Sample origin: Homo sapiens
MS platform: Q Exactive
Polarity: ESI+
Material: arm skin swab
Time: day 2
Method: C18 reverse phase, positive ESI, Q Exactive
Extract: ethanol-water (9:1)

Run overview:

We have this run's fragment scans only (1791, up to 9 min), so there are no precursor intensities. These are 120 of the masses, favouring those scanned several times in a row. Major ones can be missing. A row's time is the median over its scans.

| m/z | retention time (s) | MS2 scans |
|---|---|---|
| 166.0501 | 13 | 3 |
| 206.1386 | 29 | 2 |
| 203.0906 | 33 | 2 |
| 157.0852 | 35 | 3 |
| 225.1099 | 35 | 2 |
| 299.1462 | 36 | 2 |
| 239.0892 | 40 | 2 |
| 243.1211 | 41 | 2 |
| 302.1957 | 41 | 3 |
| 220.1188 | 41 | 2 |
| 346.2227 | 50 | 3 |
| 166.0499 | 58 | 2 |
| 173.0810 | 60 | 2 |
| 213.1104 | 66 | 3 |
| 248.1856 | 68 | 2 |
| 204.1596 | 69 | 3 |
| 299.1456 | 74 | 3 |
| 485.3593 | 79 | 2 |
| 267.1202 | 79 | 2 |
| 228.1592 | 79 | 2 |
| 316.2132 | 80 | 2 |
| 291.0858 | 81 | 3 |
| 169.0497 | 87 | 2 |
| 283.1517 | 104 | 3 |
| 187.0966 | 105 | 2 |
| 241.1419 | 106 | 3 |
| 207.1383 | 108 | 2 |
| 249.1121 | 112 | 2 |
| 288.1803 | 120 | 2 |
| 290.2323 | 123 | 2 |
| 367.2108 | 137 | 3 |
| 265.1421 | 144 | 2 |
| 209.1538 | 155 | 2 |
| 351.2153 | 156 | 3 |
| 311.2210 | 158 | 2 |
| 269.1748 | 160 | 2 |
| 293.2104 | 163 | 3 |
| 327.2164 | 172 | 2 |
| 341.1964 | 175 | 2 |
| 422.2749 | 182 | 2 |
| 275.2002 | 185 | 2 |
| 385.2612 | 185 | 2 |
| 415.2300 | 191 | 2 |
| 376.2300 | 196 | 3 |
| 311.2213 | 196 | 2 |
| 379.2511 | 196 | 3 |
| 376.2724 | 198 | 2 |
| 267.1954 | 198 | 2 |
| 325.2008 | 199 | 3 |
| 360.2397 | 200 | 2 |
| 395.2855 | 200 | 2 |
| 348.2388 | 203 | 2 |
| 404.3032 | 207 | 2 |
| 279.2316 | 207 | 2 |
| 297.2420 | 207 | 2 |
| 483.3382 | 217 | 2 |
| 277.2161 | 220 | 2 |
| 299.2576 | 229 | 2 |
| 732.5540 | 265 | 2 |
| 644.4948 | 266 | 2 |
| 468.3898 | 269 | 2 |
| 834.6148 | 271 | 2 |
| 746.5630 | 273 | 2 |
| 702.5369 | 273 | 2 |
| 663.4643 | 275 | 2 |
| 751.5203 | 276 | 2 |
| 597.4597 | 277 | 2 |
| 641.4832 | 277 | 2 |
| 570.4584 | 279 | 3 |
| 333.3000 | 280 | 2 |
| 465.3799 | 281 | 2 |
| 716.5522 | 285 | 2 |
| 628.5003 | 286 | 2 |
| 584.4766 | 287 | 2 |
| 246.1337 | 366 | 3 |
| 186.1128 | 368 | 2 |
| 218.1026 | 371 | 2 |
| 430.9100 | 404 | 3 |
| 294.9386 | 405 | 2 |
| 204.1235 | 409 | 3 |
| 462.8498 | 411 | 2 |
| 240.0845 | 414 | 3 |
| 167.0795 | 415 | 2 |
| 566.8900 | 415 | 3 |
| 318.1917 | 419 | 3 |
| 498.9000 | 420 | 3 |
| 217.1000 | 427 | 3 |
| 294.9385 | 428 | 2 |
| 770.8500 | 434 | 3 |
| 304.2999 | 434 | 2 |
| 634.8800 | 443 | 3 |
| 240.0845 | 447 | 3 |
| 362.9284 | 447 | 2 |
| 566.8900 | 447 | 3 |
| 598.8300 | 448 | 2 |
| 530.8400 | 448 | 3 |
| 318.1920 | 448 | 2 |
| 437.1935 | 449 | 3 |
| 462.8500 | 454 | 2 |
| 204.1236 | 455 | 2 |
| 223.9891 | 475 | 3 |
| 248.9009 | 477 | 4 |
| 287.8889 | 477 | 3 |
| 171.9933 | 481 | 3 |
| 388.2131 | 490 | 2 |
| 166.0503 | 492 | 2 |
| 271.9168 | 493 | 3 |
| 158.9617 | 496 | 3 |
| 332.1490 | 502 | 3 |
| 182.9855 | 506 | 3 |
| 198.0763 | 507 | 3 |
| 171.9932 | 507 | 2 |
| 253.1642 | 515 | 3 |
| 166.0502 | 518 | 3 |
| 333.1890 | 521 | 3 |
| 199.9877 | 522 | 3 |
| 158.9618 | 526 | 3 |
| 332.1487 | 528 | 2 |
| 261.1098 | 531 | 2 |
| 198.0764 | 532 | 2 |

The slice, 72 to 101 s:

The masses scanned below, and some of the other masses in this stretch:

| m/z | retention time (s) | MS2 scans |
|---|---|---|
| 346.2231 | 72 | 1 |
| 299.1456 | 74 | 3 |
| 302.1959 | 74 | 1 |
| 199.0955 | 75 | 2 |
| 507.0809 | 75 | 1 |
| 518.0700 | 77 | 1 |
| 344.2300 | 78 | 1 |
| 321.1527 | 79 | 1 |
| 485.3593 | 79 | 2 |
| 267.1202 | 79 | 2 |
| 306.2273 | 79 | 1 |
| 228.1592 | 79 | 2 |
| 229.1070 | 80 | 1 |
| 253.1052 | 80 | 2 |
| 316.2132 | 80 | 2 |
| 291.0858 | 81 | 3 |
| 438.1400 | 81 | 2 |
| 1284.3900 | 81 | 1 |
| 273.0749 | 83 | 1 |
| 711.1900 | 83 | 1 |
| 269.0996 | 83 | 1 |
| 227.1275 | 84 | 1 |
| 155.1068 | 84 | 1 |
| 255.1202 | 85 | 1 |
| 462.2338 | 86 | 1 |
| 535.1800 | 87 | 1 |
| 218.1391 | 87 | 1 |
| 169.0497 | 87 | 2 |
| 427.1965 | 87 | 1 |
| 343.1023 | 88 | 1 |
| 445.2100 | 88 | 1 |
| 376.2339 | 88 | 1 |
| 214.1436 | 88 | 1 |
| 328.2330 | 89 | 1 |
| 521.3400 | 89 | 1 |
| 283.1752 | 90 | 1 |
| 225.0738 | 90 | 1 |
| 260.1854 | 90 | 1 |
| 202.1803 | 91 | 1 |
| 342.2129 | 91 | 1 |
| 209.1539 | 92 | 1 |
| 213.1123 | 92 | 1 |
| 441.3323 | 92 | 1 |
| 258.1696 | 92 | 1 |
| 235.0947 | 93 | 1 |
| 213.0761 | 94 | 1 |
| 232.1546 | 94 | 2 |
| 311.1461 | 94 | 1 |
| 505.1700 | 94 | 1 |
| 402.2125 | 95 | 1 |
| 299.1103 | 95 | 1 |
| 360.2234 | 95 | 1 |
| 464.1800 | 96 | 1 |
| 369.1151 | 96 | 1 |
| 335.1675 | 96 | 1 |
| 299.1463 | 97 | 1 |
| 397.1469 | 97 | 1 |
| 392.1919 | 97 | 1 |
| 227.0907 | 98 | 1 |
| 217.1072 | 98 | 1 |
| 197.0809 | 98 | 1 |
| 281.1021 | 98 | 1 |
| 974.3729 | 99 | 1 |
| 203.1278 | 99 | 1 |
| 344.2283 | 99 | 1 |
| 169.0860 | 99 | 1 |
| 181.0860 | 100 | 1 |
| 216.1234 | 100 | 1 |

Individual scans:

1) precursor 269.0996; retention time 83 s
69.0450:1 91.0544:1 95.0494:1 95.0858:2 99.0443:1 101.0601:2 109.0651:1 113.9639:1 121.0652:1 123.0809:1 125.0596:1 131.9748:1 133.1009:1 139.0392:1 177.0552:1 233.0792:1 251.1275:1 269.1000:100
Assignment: The ion is C11H18NaO6+. This ion alone may not settle the call. Confidence 0.96.
Fragment ions: 91.0544: C7H7+; 95.0494: C6H7O+; 95.0858: C7H11+; 99.0443: C5H7O2+; 101.0601: C5H9O2+; 109.0651: C7H9O+; 121.0652: C8H9O+; 123.0809: C8H11O+; 125.0596: C7H9O2+; 133.1009: C10H13+; 139.0392: C7H7O3+; 177.0552: C10H9O3+; 269.1000: precursor

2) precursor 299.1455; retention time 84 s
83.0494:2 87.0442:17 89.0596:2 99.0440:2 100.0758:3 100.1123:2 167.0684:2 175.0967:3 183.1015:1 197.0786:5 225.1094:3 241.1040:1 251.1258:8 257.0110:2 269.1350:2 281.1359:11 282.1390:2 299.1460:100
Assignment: Ion formula probably C13H24NaO6+. A better scan would help confirm this. Confidence 0.73.
Fragment ions: 83.0494: C5H7O+; 87.0442: C4H7O2+; 89.0596: C4H9O2+; 99.0440: C5H7O2+; 167.0684: C7H12NaO3+; 175.0967: C8H15O4+; 183.1015: C10H15O3+; 197.0786: C8H14NaO4+; 225.1094: C10H18NaO4+; 241.1040: C10H18NaO5+; 251.1258: C12H20NaO4+; 281.1359: C13H22NaO5+; 299.1460: precursor

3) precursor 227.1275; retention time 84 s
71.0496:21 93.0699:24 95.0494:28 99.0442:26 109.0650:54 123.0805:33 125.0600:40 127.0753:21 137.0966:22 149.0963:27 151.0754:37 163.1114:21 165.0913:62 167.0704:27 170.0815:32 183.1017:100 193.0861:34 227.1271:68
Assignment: The ion is C12H19O4+. A better scan would help confirm this. Confidence 0.96.
Fragment ions: 71.0496: C4H7O+; 93.0699: C7H9+; 95.0494: C6H7O+; 99.0442: C5H7O2+; 109.0650: C7H9O+; 123.0805: C8H11O+; 125.0600: C7H9O2+; 127.0753: C7H11O2+; 137.0966: C9H13O+; 149.0963: C10H13O+; 151.0754: C9H11O2+; 163.1114: C11H15O+; 165.0913: C10H13O2+; 167.0704: C9H11O3+; 183.1017: C10H15O3+; 193.0861: C11H13O3+; 227.1271: precursor

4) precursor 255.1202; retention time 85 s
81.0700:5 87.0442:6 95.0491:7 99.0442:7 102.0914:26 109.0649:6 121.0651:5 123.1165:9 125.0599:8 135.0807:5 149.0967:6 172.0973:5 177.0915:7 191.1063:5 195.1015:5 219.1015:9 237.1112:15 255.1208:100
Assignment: Ion C11H20NaO5+, likely [M+Na]+ of C11H20O5; structure open. A better scan would help confirm this. Confidence 0.75.
Fragment ions: 81.0700: C6H9+; 87.0442: C4H7O2+; 95.0491: C6H7O+; 99.0442: C5H7O2+; 109.0649: C7H9O+; 121.0651: C8H9O+; 123.1165: C9H15+; 125.0599: C7H9O2+; 135.0807: C9H11O+; 149.0967: C10H13O+; 177.0915: C11H13O2+; 195.1015: C11H15O3+; 237.1112: C11H18NaO4+; 255.1208: precursor

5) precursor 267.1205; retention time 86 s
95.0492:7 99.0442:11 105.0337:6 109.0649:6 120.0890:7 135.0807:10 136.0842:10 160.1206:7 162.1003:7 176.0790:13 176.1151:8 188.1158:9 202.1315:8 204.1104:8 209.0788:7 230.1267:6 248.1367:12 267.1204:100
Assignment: The ion is C12H20NaO5+. A better scan would help confirm this.

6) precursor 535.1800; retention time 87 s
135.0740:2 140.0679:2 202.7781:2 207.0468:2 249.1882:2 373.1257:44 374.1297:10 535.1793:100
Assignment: The ion is C24H32NaO12+. A better scan would help confirm this. Confidence 0.94.
Fragment ions: 373.1257: C18H22NaO7+; 535.1793: precursor

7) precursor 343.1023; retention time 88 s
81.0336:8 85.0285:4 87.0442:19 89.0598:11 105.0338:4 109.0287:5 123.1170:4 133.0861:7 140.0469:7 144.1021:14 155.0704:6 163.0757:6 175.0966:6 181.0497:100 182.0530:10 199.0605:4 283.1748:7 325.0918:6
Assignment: [M+H-H2O]+ of C15H20O10; a weak lead is COc1cc(C(=O)OCC2OC(O)C(O)C(O)C2O)cc(OC)c1O or something close to it. Confidence 0.54.
Fragment ions: 81.0336: C5H5O+; 85.0285: C4H5O2+; 87.0442: C4H7O2+; 89.0598: C4H9O2+; 109.0287: C6H5O2+; 133.0861: C6H13O3+; 155.0704: C8H11O3+; 163.0757: C10H11O2+; 175.0966: C8H15O4+; 181.0497: C9H9O4+; 325.0918: C15H17O8+

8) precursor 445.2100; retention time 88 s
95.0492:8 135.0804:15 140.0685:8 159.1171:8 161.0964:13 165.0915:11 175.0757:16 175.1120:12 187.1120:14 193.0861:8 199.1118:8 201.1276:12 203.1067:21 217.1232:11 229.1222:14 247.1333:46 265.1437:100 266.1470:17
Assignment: [M+H]+ of C21H32O10; a weak lead is dihydrophaseic acid 4-O-glucoside, CC(C=CC1(O)C2(C)COC1(C)CC(OC1OC(CO)C(O)C(O)C1O)C2)=CC(=O)O or something close to it. Confidence 0.66.
Fragment ions: 95.0492: C6H7O+; 135.0804: C9H11O+; 159.1171: C12H15+; 161.0964: C11H13O+; 165.0915: C10H13O2+; 175.0757: C11H11O2+; 175.1120: C12H15O+; 187.1120: C13H15O+; 193.0861: C11H13O3+; 199.1118: C14H15O+; 201.1276: C14H17O+; 203.1067: C13H15O2+; 217.1232: C14H17O2+; 229.1222: C15H17O2+; 247.1333: C15H19O3+; 265.1437: C15H21O4+

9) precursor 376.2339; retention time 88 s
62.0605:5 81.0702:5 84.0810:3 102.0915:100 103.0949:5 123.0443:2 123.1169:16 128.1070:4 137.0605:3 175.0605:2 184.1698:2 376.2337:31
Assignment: Tentative formulas, best first: C18H34NO7+, score 0.85. If C18H34NO7+: assigned ions: 123.1169 C9H15+, 81.0702 C6H9+.

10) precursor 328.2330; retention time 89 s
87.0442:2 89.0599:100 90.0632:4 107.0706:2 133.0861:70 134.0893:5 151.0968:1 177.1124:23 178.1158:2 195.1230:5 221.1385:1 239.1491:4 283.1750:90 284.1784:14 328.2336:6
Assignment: Tentatively CCOCCOCCOCCOCCOCCOCCO (C14H30O7, [M+NH4]+). Confidence 0.63.
Fragment ions: 89.0599: C4H9O2+; 133.0861: C6H13O3+; 177.1124: C8H17O4+; 195.1230: C8H19O5+; 239.1491: C10H23O6+; 283.1750: C12H27O7+; 328.2336: precursor
Chance of each structure for C14H30O7 [M+NH4]+: CCOCCOCCOCCOCCOCCOCCO 0.63; none of these 0.37

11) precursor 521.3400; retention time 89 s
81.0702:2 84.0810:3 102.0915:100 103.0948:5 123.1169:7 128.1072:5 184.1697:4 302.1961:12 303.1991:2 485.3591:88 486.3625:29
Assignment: By mass alone: 128.1072 C7H14NO+, 123.1169 C9H15+, 102.0915 C5H12NO+.

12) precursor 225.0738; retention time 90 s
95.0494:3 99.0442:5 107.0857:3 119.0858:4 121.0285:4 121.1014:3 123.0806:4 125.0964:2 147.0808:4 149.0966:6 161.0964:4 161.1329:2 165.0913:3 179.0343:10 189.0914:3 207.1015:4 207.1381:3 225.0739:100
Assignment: Ion formula probably C9H14NaO5+. A better scan would help confirm this.

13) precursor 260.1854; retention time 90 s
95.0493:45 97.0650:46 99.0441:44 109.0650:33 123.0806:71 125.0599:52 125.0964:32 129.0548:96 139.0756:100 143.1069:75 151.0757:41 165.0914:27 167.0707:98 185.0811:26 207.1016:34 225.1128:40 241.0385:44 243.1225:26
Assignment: Ion C13H26NO4+, likely [M+NH4]+ of C13H22O4; structure open. A better scan would help confirm this. Confidence 0.72.
Fragment ions: 95.0493: C6H7O+; 97.0650: C6H9O+; 99.0441: C5H7O2+; 109.0650: C7H9O+; 123.0806: C8H11O+; 125.0599: C7H9O2+; 125.0964: C8H13O+; 129.0548: C6H9O3+; 139.0756: C8H11O2+; 143.1069: C8H15O2+; 165.0914: C10H13O2+

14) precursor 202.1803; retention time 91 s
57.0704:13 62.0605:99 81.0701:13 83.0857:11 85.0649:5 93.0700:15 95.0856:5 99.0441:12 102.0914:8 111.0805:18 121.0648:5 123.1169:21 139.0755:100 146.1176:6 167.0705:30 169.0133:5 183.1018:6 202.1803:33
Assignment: Ion formula probably C11H24NO2+. Confidence 0.81.
Fragment ions: 57.0704: C4H9+; 81.0701: C6H9+; 83.0857: C6H11+; 85.0649: C5H9O+; 93.0700: C7H9+; 95.0856: C7H11+; 99.0441: C5H7O2+; 111.0805: C7H11O+; 123.1169: C9H15+; 202.1803: precursor

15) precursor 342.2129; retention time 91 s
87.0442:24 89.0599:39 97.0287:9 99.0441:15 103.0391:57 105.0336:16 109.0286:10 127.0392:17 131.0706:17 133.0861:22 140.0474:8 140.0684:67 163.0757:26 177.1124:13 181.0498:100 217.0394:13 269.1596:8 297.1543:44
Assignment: Ion formula probably C14H32NO8+. Confidence 0.67.
Fragment ions: 87.0442: C4H7O2+; 89.0599: C4H9O2+; 97.0287: C5H5O2+; 99.0441: C5H7O2+; 103.0391: C4H7O3+; 105.0336: C7H5O+; 109.0286: C6H5O2+; 127.0392: C6H7O3+; 131.0706: C6H11O3+; 133.0861: C6H13O3+; 163.0757: C10H11O2+; 177.1124: C8H17O4+; 181.0498: C9H9O4+; 269.1596: C11H25O7+; 297.1543: C12H25O8+

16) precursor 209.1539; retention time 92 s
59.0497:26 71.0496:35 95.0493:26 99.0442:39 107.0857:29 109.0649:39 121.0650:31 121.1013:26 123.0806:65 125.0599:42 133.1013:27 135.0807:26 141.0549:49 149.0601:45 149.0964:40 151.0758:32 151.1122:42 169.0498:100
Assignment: Ion C13H21O2+, likely [M+H]+ of C13H20O2; structure open. Confidence 0.82.
Fragment ions: 59.0497: C3H7O+; 71.0496: C4H7O+; 95.0493: C6H7O+; 99.0442: C5H7O2+; 107.0857: C8H11+; 109.0649: C7H9O+; 121.0650: C8H9O+; 121.1013: C9H13+; 123.0806: C8H11O+; 125.0599: C7H9O2+; 133.1013: C10H13+; 135.0807: C9H11O+; 149.0964: C10H13O+; 151.0758: C9H11O2+; 151.1122: C10H15O+

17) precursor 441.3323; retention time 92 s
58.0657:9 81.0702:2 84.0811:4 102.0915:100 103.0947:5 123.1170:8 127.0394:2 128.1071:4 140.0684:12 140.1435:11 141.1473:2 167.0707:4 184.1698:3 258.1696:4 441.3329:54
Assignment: Ion C24H45N2O5+, likely [M+H]+ of C24H44N2O5; structure open. A better scan would help confirm this. Confidence 0.83.
Fragment ions: 58.0657: C3H8N+; 84.0811: C5H10N+; 102.0915: C5H12NO+; 123.1170: C9H15+; 140.1435: C9H18N+; 441.3329: precursor
Chance of each structure for C24H44N2O5 [M+H]+: CC1(C)CC(OC(=O)CCC(=O)OC2CC(C)(C)N(CCO)C(C)(C)C2)CC(C)(C)N1 (in silico) 0.13; none of these 0.87

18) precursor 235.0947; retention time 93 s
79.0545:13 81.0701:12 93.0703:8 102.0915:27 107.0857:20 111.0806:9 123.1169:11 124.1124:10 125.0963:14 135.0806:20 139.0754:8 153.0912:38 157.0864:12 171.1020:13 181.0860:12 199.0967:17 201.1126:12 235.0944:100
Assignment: Ion C11H16NaO4+, likely [M+Na]+ of C11H16O4; structure open. Confidence 0.79.
Fragment ions: 79.0545: C6H7+; 81.0701: C6H9+; 93.0703: C7H9+; 107.0857: C8H11+; 111.0806: C7H11O+; 123.1169: C9H15+; 125.0963: C8H13O+; 135.0806: C9H11O+; 139.0754: C8H11O2+; 153.0912: C9H13O2+; 157.0864: C8H13O3+; 171.1020: C9H15O3+; 181.0860: C10H13O3+; 199.0967: C10H15O4+; 235.0944: precursor

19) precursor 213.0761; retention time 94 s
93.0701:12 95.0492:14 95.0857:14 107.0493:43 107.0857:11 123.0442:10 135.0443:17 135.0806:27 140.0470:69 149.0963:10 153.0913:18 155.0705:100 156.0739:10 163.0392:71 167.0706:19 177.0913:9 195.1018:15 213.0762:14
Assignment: Tentatively Danielone, COc1cc(C(=O)CO)cc(OC)c1O (C10H12O5, [M+H]+). Confidence 0.65.
Fragment ions: 93.0701: C7H9+; 95.0492: C6H7O+; 95.0857: C7H11+; 107.0493: C7H7O+; 107.0857: C8H11+; 123.0442: C7H7O2+; 135.0443: C8H7O2+; 135.0806: C9H11O+; 140.0470: C7H8O3+•; 155.0705: C8H11O3+; 163.0392: C9H7O3+; 167.0706: C9H11O3+; 213.0762: precursor
Chance of each structure for C10H12O5 [M+H]+: Danielone, COc1cc(C(=O)CO)cc(OC)c1O 0.65; none of these 0.35

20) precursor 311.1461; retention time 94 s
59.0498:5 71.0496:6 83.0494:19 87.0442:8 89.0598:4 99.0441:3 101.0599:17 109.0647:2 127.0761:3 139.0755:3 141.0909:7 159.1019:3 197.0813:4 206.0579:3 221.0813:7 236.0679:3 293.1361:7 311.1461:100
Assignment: Ion formula probably C14H24NaO6+. A better scan would help confirm this. Confidence 0.72.
Fragment ions: 59.0498: C3H7O+; 71.0496: C4H7O+; 83.0494: C5H7O+; 87.0442: C4H7O2+; 89.0598: C4H9O2+; 99.0441: C5H7O2+; 101.0599: C5H9O2+; 109.0647: C7H9O+; 127.0761: C7H11O2+; 139.0755: C8H11O2+; 141.0909: C8H13O2+; 159.1019: C8H15O3+; 197.0813: C10H13O4+; 293.1361: C14H22NaO5+; 311.1461: precursor

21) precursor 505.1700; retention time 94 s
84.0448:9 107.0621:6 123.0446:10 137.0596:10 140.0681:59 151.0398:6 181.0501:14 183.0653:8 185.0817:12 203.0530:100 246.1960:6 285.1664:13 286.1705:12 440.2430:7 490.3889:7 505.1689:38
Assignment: [M+Na]+ of C23H30O11; probably Hovetrichoside A, COc1cc(C(CO)C(OC2OC(CO)C(O)C(O)C2O)c2ccc(O)c(OC)c2)ccc1O or a near isomer. Confidence 0.72.
Fragment ions: 123.0446: C7H7O2+; 137.0596: C8H9O2+; 151.0398: C8H7O3+; 181.0501: C9H9O4+; 183.0653: C9H11O4+; 185.0817: C9H13O4+; 203.0530: C6H12NaO6+; 505.1689: precursor
Chance of each structure for C23H30O11 [M+Na]+: Hovetrichoside A, COc1cc(C(CO)C(OC2OC(CO)C(O)C(O)C2O)c2ccc(O)c(OC)c2)ccc1O 0.28; none of these 0.72

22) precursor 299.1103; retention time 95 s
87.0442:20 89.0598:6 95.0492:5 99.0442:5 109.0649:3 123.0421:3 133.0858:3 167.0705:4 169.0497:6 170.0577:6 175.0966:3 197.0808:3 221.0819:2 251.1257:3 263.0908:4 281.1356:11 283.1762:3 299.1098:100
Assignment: Ion formula probably C12H20NaO7+. The call may need more than this one scan. Confidence 0.62.
Fragment ions: 87.0442: C4H7O2+; 89.0598: C4H9O2+; 95.0492: C6H7O+; 99.0442: C5H7O2+; 109.0649: C7H9O+; 123.0421: C5H8NaO2+; 133.0858: C6H13O3+; 167.0705: C9H11O3+; 169.0497: C8H9O4+; 170.0577: C8H10O4+•; 175.0966: C8H15O4+; 197.0808: C10H13O4+; 221.0819: C12H13O4+; 299.1098: precursor
Chance of each structure for C12H20O7 [M+Na]+: Triethyl citrate, CCOC(=O)CC(O)(CC(=O)OCC)C(=O)OCC 0.44; none of these 0.56

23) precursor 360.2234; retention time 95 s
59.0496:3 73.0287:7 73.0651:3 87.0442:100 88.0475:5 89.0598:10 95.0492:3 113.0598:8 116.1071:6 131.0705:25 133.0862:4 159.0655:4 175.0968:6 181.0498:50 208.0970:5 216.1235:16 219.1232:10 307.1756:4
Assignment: Ion formula probably C14H34NO9+. Confidence 0.58.
Fragment ions: 73.0287: C3H5O2+; 87.0442: C4H7O2+; 89.0598: C4H9O2+; 113.0598: C6H9O2+; 131.0705: C6H11O3+; 159.0655: C7H11O4+; 175.0968: C8H15O4+; 181.0498: C9H9O4+

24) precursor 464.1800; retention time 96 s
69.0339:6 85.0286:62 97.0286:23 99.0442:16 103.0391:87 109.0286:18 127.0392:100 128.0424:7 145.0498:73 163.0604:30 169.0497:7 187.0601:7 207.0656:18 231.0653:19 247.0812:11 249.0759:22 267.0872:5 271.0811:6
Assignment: By mass alone: 127.0392 C6H7O3+, 109.0286 C6H5O2+, 103.0391 C4H7O3+, 99.0442 C5H7O2+, 97.0286 C5H5O2+, 85.0286 C4H5O2+, 69.0339 C4H5O+. Tentative formulas, best first: C23H27N3NaO6+, score 0.16.

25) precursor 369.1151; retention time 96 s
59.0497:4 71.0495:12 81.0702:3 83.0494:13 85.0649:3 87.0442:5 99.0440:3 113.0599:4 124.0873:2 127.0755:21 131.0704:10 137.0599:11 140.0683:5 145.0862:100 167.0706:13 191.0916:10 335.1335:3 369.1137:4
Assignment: Ion C15H22NaO9+, likely [M+Na]+ of C15H22O9; structure open. A better scan would help confirm this. Confidence 0.70.
Fragment ions: 71.0495: C4H7O+; 83.0494: C5H7O+; 87.0442: C4H7O2+; 113.0599: C6H9O2+; 127.0755: C7H11O2+; 131.0704: C6H11O3+; 137.0599: C8H9O2+; 145.0862: C7H13O3+; 167.0706: C9H11O3+; 191.0916: C8H15O5+; 369.1137: precursor

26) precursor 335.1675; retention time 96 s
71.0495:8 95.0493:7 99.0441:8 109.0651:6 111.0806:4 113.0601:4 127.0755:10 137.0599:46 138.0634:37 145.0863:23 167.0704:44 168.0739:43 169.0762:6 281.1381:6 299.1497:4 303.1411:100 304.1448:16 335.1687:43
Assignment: Neutral losses: CH4O to 303.1411. By mass alone: 145.0863 C7H13O3+, 127.0755 C7H11O2+, 109.0651 C7H9O+, 99.0441 C5H7O2+, 95.0493 C6H7O+, 71.0495 C4H7O+.

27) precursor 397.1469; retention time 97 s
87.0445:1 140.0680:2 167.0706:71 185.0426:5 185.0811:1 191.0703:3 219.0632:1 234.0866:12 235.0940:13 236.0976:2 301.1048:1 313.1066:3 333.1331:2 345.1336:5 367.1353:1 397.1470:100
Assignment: [M+Na]+ of C17H26O9; a weak lead is Dihydrosyringin, COc1cc(CCCO)cc(OC)c1OC1OC(CO)C(O)C(O)C1O or something close to it. Confidence 0.51.
Fragment ions: 167.0706: C9H11O3+; 185.0426: C6H10NaO5+; 191.0703: C11H11O3+; 234.0866: C11H15NaO4+•; 235.0940: C11H16NaO4+; 397.1470: precursor
Chance of each structure for C17H26O9 [M+Na]+: Dihydrosyringin, COc1cc(CCCO)cc(OC)c1OC1OC(CO)C(O)C(O)C1O 0.41; none of these 0.59

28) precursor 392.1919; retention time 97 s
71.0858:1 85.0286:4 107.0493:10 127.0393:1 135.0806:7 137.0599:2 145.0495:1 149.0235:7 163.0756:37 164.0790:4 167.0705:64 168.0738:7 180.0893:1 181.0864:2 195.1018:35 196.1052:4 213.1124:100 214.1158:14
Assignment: Comes out with scan 27, and the two masses fit one molecule, C17H26O9, as [M+Na]+ there and [M+NH4]+ here. [M+NH4]+ of C17H26O9; a weak lead is Dihydrosyringin, COc1cc(CCCO)cc(OC)c1OC1OC(CO)C(O)C(O)C1O or something close to it. Confidence 0.62.
Fragment ions: 85.0286: C4H5O2+; 107.0493: C7H7O+; 135.0806: C9H11O+; 149.0235: C8H5O3+; 163.0756: C10H11O2+; 167.0705: C9H11O3+; 195.1018: C11H15O3+; 213.1124: C11H17O4+

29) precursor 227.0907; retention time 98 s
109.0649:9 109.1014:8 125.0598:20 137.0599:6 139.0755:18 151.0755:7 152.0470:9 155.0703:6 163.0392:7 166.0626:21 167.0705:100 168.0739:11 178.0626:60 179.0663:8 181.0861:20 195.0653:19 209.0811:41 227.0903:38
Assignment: Ion C11H15O5+, likely [M+H]+ of C11H14O5; structure open. Confidence 0.83.
Fragment ions: 109.0649: C7H9O+; 109.1014: C8H13+; 125.0598: C7H9O2+; 137.0599: C8H9O2+; 139.0755: C8H11O2+; 151.0755: C9H11O2+; 155.0703: C8H11O3+; 163.0392: C9H7O3+; 166.0626: C9H10O3+•; 167.0705: C9H11O3+; 178.0626: C10H10O3+•; 181.0861: C10H13O3+; 195.0653: C10H11O4+; 209.0811: C11H13O4+; 227.0903: precursor

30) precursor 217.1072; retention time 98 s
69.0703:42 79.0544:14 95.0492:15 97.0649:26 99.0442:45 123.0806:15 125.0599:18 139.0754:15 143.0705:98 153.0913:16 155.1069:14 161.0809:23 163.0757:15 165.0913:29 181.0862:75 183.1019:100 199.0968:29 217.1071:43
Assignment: The ion is C10H17O5+. Confidence 0.97.
Fragment ions: 69.0703: C5H9+; 79.0544: C6H7+; 95.0492: C6H7O+; 97.0649: C6H9O+; 99.0442: C5H7O2+; 123.0806: C8H11O+; 125.0599: C7H9O2+; 139.0754: C8H11O2+; 143.0705: C7H11O3+; 153.0913: C9H13O2+; 155.1069: C9H15O2+; 161.0809: C7H13O4+; 163.0757: C10H11O2+; 181.0862: C10H13O3+; 199.0968: C10H15O4+; 217.1071: precursor

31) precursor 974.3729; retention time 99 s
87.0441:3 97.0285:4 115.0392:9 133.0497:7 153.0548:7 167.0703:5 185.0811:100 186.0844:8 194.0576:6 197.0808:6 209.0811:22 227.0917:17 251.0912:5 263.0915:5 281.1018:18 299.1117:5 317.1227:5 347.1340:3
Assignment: Ion formula probably C40H64NO26+. Confidence 0.67.
Fragment ions: 97.0285: C5H5O2+; 115.0392: C5H7O3+; 133.0497: C5H9O4+; 153.0548: C8H9O3+; 167.0703: C9H11O3+; 185.0811: C9H13O4+; 197.0808: C10H13O4+; 209.0811: C11H13O4+; 227.0917: C11H15O5+; 251.0912: C13H15O5+; 263.0915: C14H15O5+; 281.1018: C14H17O6+; 299.1117: C14H19O7+; 317.1227: C14H21O8+

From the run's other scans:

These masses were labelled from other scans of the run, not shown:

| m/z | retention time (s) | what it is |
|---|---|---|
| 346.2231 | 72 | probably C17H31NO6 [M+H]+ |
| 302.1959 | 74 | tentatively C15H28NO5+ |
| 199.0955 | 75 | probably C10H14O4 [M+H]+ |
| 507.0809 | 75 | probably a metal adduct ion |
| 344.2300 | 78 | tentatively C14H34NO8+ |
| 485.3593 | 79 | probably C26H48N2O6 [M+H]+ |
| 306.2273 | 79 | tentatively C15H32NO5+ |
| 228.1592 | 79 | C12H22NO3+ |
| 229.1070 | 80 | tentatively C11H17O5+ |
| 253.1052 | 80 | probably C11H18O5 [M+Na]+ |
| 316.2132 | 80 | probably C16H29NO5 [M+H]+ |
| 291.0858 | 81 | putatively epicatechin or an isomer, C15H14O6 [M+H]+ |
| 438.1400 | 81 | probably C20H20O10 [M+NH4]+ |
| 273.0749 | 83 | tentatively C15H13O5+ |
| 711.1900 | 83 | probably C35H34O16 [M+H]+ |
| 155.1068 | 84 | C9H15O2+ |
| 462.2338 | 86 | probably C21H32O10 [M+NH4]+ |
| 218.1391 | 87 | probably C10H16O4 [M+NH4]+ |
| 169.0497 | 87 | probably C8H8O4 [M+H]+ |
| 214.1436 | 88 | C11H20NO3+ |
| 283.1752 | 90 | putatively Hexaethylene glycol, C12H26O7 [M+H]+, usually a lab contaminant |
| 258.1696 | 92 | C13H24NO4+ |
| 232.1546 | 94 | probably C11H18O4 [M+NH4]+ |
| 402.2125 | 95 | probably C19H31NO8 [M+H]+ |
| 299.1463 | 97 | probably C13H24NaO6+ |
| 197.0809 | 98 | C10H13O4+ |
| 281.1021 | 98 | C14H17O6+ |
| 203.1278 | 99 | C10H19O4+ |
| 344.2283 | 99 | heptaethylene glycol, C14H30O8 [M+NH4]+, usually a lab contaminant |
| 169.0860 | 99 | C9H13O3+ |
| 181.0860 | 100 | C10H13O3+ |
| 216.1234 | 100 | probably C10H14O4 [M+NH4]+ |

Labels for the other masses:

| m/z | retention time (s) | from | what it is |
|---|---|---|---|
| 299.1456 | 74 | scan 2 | tentatively C13H24NaO6+ |
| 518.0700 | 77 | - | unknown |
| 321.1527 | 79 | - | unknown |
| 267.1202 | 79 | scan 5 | probably C12H20NaO5+ |
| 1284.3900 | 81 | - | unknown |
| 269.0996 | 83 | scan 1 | probably C11H18NaO6+ |
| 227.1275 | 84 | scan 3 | probably C12H19O4+ |
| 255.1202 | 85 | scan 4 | probably C11H20O5 [M+Na]+ |
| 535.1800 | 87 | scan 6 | probably C24H32NaO12+ |
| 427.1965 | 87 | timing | probably [M+H-H2O]+ of the molecule that gives 462.2338 (C21H32O10) |
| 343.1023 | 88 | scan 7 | tentatively COc1cc(C(=O)OCC2OC(O)C(O)C(O)C2O)cc(OC)c1O or an isomer, C15H20O10 [M+H-H2O]+ |
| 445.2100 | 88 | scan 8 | tentatively dihydrophaseic acid 4-O-glucoside or an isomer, C21H32O10 [M+H]+ |
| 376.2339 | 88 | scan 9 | unknown |
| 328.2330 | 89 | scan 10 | tentatively CCOCCOCCOCCOCCOCCOCCO, C14H30O7 [M+NH4]+, usually a lab contaminant |
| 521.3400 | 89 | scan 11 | unknown |
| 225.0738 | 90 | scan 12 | tentatively C9H14NaO5+ |
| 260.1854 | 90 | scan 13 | probably C13H22O4 [M+NH4]+ |
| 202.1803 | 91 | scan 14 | tentatively C11H24NO2+ |
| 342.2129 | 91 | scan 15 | tentatively C14H32NO8+ |
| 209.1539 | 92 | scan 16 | probably C13H20O2 [M+H]+ |
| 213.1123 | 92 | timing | probably [M+H]+ of the molecule that gives 235.0947 (C11H16O4) |
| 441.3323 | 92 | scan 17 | probably C24H44N2O5 [M+H]+ |
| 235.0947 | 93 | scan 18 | probably C11H16O4 [M+Na]+ |
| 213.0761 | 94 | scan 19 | tentatively Danielone, C10H12O5 [M+H]+ |
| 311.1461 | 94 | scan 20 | tentatively C14H24NaO6+ |
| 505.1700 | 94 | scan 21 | likely Hovetrichoside A or an isomer, C23H30O11 [M+Na]+ |
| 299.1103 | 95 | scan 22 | tentatively C12H20NaO7+ |
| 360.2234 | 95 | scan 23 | tentatively C14H34NO9+ |
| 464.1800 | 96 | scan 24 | unknown |
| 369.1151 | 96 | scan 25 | probably C15H22O9 [M+Na]+ |
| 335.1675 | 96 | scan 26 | unknown |
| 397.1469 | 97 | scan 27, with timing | probably [M+Na]+ of the molecule that gives 392.1919 (tentatively Dihydrosyringin or an isomer) |
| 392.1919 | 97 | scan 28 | tentatively Dihydrosyringin or an isomer, C17H26O9 [M+NH4]+ |
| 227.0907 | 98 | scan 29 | probably C11H14O5 [M+H]+ |
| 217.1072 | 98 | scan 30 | C10H17O5+ |
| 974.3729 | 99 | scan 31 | tentatively C40H64NO26+ |

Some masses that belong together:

- At 86 s, 2 masses probably come from one molecule, C21H32O10: 462.2338 [M+NH4]+ and 427.1965 [M+H-H2O]+.
- At 93 s, 2 masses probably come from one molecule, C11H16O4: 235.0947 [M+Na]+ and 213.1123 [M+H]+.
- At 97 s, 2 masses probably come from one molecule, tentatively Dihydrosyringin or an isomer (C17H26O9): 392.1919 [M+NH4]+ and 397.1469 [M+Na]+.